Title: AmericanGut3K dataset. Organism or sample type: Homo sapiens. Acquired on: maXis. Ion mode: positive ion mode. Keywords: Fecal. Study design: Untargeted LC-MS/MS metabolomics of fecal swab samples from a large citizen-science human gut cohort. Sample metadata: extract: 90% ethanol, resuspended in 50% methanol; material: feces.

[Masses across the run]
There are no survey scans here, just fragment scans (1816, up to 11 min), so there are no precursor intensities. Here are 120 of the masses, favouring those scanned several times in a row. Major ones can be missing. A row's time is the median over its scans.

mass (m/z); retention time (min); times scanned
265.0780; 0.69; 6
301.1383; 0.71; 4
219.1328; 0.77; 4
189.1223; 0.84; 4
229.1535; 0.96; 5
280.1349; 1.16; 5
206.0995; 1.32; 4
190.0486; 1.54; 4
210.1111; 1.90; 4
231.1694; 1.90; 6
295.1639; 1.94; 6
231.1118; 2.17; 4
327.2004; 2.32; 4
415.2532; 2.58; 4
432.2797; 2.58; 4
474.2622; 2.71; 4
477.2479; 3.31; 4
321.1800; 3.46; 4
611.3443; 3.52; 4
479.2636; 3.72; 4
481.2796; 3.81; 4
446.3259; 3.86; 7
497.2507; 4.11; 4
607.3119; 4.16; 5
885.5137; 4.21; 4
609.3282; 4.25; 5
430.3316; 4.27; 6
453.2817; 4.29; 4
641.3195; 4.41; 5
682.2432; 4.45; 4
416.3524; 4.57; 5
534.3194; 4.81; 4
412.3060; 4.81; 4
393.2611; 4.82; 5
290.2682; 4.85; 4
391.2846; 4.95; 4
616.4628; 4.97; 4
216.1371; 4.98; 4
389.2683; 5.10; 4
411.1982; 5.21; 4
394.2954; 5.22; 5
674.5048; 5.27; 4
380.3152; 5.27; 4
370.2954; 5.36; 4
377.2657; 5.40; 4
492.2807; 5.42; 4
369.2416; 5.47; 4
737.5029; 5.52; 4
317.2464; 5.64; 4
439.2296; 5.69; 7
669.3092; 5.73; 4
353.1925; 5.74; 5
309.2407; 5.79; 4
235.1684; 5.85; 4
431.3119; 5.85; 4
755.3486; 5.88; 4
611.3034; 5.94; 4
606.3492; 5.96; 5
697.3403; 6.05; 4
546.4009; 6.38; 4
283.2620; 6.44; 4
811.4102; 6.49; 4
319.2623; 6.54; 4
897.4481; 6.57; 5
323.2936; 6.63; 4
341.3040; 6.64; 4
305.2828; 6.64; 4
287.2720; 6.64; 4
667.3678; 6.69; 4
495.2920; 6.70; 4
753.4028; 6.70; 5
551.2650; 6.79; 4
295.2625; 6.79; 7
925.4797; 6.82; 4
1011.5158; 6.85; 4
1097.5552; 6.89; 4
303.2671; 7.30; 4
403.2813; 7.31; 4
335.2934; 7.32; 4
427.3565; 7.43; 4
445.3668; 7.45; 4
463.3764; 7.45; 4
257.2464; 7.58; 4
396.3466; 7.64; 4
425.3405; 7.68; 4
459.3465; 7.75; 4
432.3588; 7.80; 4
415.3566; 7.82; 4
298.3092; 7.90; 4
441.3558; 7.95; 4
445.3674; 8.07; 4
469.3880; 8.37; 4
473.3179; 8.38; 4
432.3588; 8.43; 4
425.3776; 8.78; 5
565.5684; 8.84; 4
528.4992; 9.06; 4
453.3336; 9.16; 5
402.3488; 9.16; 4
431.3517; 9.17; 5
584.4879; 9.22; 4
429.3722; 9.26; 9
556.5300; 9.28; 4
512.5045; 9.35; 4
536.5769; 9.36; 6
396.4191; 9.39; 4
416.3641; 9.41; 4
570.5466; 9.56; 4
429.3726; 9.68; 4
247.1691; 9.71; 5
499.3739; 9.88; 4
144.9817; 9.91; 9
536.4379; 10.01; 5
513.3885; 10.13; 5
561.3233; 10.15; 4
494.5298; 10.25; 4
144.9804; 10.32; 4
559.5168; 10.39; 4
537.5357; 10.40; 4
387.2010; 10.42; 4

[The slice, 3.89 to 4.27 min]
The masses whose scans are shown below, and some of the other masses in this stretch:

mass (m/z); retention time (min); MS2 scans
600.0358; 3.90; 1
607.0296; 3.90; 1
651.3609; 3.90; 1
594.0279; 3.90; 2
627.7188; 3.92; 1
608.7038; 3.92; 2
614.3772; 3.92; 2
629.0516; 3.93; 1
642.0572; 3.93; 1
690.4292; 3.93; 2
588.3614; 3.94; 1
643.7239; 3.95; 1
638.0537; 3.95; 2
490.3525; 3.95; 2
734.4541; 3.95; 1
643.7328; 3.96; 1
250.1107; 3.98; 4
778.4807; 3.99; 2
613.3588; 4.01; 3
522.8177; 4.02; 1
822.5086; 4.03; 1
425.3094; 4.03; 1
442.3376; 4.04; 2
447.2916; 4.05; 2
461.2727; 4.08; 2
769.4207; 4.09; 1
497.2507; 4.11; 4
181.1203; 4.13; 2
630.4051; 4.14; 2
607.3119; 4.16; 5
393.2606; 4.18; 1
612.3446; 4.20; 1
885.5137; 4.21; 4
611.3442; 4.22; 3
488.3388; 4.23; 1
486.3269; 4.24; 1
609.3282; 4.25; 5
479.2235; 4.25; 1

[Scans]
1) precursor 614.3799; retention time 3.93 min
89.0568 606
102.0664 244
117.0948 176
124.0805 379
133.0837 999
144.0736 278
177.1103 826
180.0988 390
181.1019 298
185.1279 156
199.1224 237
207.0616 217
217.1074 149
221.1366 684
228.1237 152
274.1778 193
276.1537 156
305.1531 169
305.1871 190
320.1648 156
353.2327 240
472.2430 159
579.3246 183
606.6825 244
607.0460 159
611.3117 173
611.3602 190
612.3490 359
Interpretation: Best ion formula, uncertain: C32H57NO8P+. This scan alone may not settle the call.

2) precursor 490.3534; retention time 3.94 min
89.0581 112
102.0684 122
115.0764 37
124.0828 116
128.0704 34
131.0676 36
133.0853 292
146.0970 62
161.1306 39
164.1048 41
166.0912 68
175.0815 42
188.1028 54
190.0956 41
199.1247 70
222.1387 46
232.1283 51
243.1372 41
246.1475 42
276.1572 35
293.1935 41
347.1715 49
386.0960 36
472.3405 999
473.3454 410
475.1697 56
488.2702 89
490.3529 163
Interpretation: Best ion formula, uncertain: C29H48NO5+.
Annotated peaks: 490.3529 C29H48NO5+ precursor; 472.3405 C29H46NO4+ loss of H2O; 246.1475 C15H20NO2+; 243.1372 C16H19O2+; 146.0970 C10H12N+

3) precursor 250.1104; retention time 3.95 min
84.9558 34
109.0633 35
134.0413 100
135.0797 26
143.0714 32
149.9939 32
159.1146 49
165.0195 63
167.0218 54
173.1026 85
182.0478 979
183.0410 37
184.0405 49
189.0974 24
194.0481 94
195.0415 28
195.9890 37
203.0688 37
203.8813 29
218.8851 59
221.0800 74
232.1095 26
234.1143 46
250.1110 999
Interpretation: Best ion formula, uncertain: C11H16N5S+. This scan alone may not settle the call.

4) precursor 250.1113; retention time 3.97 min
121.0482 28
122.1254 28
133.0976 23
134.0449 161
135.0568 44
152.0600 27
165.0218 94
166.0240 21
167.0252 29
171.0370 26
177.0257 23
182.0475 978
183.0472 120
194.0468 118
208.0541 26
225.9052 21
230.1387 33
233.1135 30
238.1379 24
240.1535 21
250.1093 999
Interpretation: Losses from the precursor: C5H8 to 182.0475. Tentative formulas, best first: C10H20NO4S+, score 0.17.

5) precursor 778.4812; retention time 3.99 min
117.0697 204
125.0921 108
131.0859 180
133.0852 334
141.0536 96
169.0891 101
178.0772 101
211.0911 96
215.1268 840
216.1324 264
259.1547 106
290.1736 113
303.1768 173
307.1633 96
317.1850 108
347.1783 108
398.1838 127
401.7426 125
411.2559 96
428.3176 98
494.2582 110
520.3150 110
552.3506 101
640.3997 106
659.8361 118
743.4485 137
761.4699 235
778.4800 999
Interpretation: The ion is C35H72NO17+. This scan alone may not settle the call.

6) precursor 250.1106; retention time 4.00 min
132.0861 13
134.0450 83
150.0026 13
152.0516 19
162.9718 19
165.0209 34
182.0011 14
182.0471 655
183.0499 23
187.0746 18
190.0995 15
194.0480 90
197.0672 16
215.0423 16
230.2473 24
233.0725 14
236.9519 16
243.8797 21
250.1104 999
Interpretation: Best ion formula, uncertain: C11H16N5S+. This scan alone may not settle the call.

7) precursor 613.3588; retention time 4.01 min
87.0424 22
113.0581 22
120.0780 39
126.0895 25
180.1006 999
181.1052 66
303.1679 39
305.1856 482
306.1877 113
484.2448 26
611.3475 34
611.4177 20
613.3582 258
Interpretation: Best ion formula, uncertain: C33H49N4O7+.
Annotated peaks: 613.3582 C33H49N4O7+ precursor; 305.1856 C17H25N2O3+; 180.1006 C10H14NO2+

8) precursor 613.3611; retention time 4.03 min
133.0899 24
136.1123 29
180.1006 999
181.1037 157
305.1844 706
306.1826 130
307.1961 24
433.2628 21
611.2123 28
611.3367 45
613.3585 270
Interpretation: Best ion formula, uncertain: C33H49N4O7+. Class: Tetrapyrroles and derivatives.
Annotated peaks: 613.3585 C33H49N4O7+ precursor; 305.1844 C17H25N2O3+; 180.1006 C10H14NO2+

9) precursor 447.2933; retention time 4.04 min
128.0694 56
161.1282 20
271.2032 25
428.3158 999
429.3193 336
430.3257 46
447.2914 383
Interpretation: Best ion formula, uncertain: C21H44NaO8+. Another ion of the same compound would help confirm this. Some main peaks are unassigned, so the spectrum may be mixed.

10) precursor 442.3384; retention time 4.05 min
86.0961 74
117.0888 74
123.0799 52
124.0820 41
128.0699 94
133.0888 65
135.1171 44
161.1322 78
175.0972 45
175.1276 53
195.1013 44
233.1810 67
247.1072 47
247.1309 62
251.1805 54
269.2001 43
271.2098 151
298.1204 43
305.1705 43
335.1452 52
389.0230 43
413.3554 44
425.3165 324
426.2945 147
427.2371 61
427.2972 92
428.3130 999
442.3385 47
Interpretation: Best ion formula, uncertain: C21H48NO8+. This scan alone may not settle the call. Some main peaks are unassigned, so the spectrum may be mixed.

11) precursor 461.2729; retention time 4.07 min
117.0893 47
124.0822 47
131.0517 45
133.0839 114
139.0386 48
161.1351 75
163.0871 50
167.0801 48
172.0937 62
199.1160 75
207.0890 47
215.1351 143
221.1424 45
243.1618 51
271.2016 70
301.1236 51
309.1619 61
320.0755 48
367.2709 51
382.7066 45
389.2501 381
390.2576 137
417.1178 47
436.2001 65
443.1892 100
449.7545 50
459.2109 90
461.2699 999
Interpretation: Best ion formula, uncertain: C21H42NaO9+. Another ion of the same compound would help confirm this.

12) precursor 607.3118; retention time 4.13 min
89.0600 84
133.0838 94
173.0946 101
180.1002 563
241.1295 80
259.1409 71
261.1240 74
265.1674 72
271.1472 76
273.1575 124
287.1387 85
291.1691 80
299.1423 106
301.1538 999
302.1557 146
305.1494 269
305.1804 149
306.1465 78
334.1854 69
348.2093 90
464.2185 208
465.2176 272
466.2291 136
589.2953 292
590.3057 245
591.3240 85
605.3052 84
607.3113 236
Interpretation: Ion C33H43N4O7+, likely [M+H]+ of C33H42N4O7; structure open. Class: Tetrapyrroles and derivatives.
Annotated peaks: 590.3057 C33H42N4O6+•; 465.2176 C30H29N2O3+; 334.1854 C15H28NO7+; 305.1804 C12H25N4O5+; 305.1494 C16H21N2O4+; 301.1538 C17H21N2O3+; 299.1423 C22H19O+; 291.1691 C16H23N2O3+; 287.1387 C16H19N2O3+; 273.1575 C16H21N2O2+; 271.1472 C21H19+; 261.1240 C14H17N2O3+; 241.1295 C10H17N4O3+; 180.1002 C8H12N4O+•

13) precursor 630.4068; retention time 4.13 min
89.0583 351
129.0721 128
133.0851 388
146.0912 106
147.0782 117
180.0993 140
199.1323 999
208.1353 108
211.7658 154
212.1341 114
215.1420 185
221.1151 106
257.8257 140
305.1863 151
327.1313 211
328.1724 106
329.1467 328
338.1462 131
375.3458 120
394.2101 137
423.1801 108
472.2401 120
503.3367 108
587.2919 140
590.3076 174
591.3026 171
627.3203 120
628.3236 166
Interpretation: Best ion formula, uncertain: C29H60NO13+. This scan alone may not settle the call.

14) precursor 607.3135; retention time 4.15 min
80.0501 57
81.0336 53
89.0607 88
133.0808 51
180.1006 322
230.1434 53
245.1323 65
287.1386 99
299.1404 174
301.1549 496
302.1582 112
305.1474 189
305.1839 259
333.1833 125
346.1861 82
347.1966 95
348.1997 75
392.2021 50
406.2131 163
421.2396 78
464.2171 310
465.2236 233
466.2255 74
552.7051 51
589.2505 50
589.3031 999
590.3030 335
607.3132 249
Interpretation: Ion C33H43N4O7+, likely [M+H]+ of C33H42N4O7; structure open. Class: Tetrapyrroles and derivatives.
Annotated peaks: 607.3132 C33H43N4O7+ precursor; 589.3031 C33H41N4O6+ loss of H2O; 465.2236 C28H33O6+; 464.2171 C26H30N3O5+; 348.1997 C16H30NO7+; 347.1966 C19H27N2O4+; 346.1861 C16H28NO7+; 333.1833 C23H25O2+; 305.1839 C17H25N2O3+; 305.1474 C16H21N2O4+; 301.1549 C17H21N2O3+; 299.1404 C20H17N3+•; 287.1386 C16H19N2O3+; 245.1323 C19H17+; 180.1006 C10H14NO2+; 81.0336 C5H5O+; 80.0501 C5H6N+

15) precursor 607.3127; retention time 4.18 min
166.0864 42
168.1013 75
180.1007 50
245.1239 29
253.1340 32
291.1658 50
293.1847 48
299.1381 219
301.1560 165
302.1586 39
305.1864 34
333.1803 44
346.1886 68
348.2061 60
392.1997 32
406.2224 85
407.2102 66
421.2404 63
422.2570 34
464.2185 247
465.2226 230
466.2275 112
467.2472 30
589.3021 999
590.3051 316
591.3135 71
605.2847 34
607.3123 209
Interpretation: Ion C33H43N4O7+, likely [M+H]+ of C33H42N4O7; structure open. Class: Tetrapyrroles and derivatives.
Annotated peaks: 607.3123 C33H43N4O7+ precursor; 589.3021 C33H41N4O6+ loss of H2O; 465.2226 C26H31N3O5+•; 406.2224 C22H32NO6+; 348.2061 C22H26N3O+; 333.1803 C18H25N2O4+; 301.1560 C20H19N3+•; 299.1381 C17H19N2O3+; 293.1847 C16H25N2O3+; 291.1658 C11H23N4O5+; 180.1007 C10H14NO2+; 168.1013 C9H14NO2+; 166.0864 C9H12NO2+

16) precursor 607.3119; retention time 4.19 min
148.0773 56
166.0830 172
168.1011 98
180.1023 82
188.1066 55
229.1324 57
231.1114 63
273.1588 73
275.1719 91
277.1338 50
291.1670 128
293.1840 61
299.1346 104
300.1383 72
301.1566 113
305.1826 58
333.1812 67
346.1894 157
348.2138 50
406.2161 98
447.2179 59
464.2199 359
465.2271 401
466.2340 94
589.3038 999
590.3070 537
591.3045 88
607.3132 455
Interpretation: Ion C33H43N4O7+, likely [M+H]+ of C33H42N4O7; structure open. Class: Tetrapyrroles and derivatives.
Annotated peaks: 607.3132 C33H43N4O7+ precursor; 590.3070 C33H42N4O6+•; 589.3038 C33H41N4O6+ loss of H2O; 465.2271 C28H33O6+; 346.1894 C22H24N3O+; 333.1812 C18H25N2O4+; 300.1383 C21H18NO+; 299.1346 C12H19N4O5+; 293.1840 C16H25N2O3+; 277.1338 C18H17N2O+; 273.1588 C16H21N2O2+; 231.1114 C13H15N2O2+; 229.1324 C14H17N2O+; 188.1066 C12H14NO+; 180.1023 C10H14NO2+; 168.1011 C9H14NO2+

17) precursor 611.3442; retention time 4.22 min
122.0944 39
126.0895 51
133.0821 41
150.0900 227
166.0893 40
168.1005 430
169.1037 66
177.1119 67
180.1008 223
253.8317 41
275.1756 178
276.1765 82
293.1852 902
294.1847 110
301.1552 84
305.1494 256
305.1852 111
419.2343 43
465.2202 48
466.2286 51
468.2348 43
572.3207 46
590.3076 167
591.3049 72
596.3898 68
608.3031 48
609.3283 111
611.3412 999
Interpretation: Ion C33H47N4O7+, likely [M+H]+ of C33H46N4O7; structure open. Class: Tetrapyrroles and derivatives. This scan alone may not settle the call.
Annotated peaks: 611.3412 C33H47N4O7+ precursor; 468.2348 C27H34NO6+; 305.1852 C17H25N2O3+; 305.1494 C16H21N2O4+; 301.1552 C17H21N2O3+; 294.1847 C20H24NO+; 293.1852 C16H25N2O3+; 275.1756 C16H23N2O2+; 180.1008 C10H14NO2+; 150.0900 C7H10N4+•

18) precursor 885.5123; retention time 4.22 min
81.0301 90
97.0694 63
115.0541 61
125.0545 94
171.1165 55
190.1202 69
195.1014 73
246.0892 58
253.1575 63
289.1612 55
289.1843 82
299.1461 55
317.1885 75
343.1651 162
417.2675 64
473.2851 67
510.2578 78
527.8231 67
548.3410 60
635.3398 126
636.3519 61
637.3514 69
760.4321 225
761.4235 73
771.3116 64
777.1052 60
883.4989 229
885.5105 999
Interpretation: Low-mass fragments fit 171.1165 C13H15+, 115.0541 C9H7+.

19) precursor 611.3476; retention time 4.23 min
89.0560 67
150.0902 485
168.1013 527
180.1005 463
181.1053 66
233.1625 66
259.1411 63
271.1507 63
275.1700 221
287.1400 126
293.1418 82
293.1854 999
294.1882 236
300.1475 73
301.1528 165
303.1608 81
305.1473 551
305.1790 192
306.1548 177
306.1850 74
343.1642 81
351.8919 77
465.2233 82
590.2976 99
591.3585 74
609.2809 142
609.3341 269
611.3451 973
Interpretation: Best ion formula, uncertain: C33H47N4O7+. This scan alone may not settle the call.
Annotated peaks: 611.3451 C33H47N4O7+ precursor; 465.2233 C28H33O6+; 343.1642 C19H23N2O4+; 306.1548 C13H24NO7+; 305.1473 C16H21N2O4+; 303.1608 C19H19N4+; 301.1528 C17H21N2O3+; 300.1475 C20H18N3+; 293.1854 C16H25N2O3+; 287.1400 C16H19N2O3+; 275.1700 C11H23N4O4+; 271.1507 C9H23N2O7+; 168.1013 C9H14NO2+; 150.0902 C9H12NO+

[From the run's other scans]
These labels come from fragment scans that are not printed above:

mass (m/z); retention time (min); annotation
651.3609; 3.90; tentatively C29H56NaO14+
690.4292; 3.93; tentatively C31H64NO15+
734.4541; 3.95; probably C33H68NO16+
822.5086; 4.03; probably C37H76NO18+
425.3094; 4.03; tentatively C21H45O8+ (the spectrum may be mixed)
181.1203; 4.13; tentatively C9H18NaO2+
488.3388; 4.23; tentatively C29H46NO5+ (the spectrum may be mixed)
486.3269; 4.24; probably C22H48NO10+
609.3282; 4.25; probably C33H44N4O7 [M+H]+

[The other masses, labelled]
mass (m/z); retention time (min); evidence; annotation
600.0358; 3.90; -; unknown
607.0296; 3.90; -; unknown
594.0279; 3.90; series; probably a PEG-type polymer or detergent, in a series with steps of C2H4O
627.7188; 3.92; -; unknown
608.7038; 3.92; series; probably a PEG-type polymer or detergent, in a series with steps of C2H4O
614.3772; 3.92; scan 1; tentatively C32H57NO8P+
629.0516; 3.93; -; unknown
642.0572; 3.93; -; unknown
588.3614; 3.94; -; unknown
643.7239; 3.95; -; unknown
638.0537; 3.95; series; probably a PEG-type polymer or detergent, in a series with steps of C2H4O
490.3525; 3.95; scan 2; tentatively C29H48NO5+
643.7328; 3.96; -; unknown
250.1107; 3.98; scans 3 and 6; tentatively C11H16N5S+
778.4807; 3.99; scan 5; probably C35H72NO17+
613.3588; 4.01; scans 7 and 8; tentatively C33H49N4O7+
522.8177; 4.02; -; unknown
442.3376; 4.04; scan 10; tentatively C21H48NO8+ (the spectrum may be mixed)
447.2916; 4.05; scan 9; tentatively C21H44NaO8+ (the spectrum may be mixed)
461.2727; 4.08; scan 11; tentatively C21H42NaO9+
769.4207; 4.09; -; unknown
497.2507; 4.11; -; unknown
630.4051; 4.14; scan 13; tentatively C29H60NO13+
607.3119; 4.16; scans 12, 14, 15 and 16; probably C33H42N4O7 [M+H]+
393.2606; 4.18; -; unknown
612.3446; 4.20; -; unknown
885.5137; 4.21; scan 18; unknown
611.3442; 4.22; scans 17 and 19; probably C33H46N4O7 [M+H]+
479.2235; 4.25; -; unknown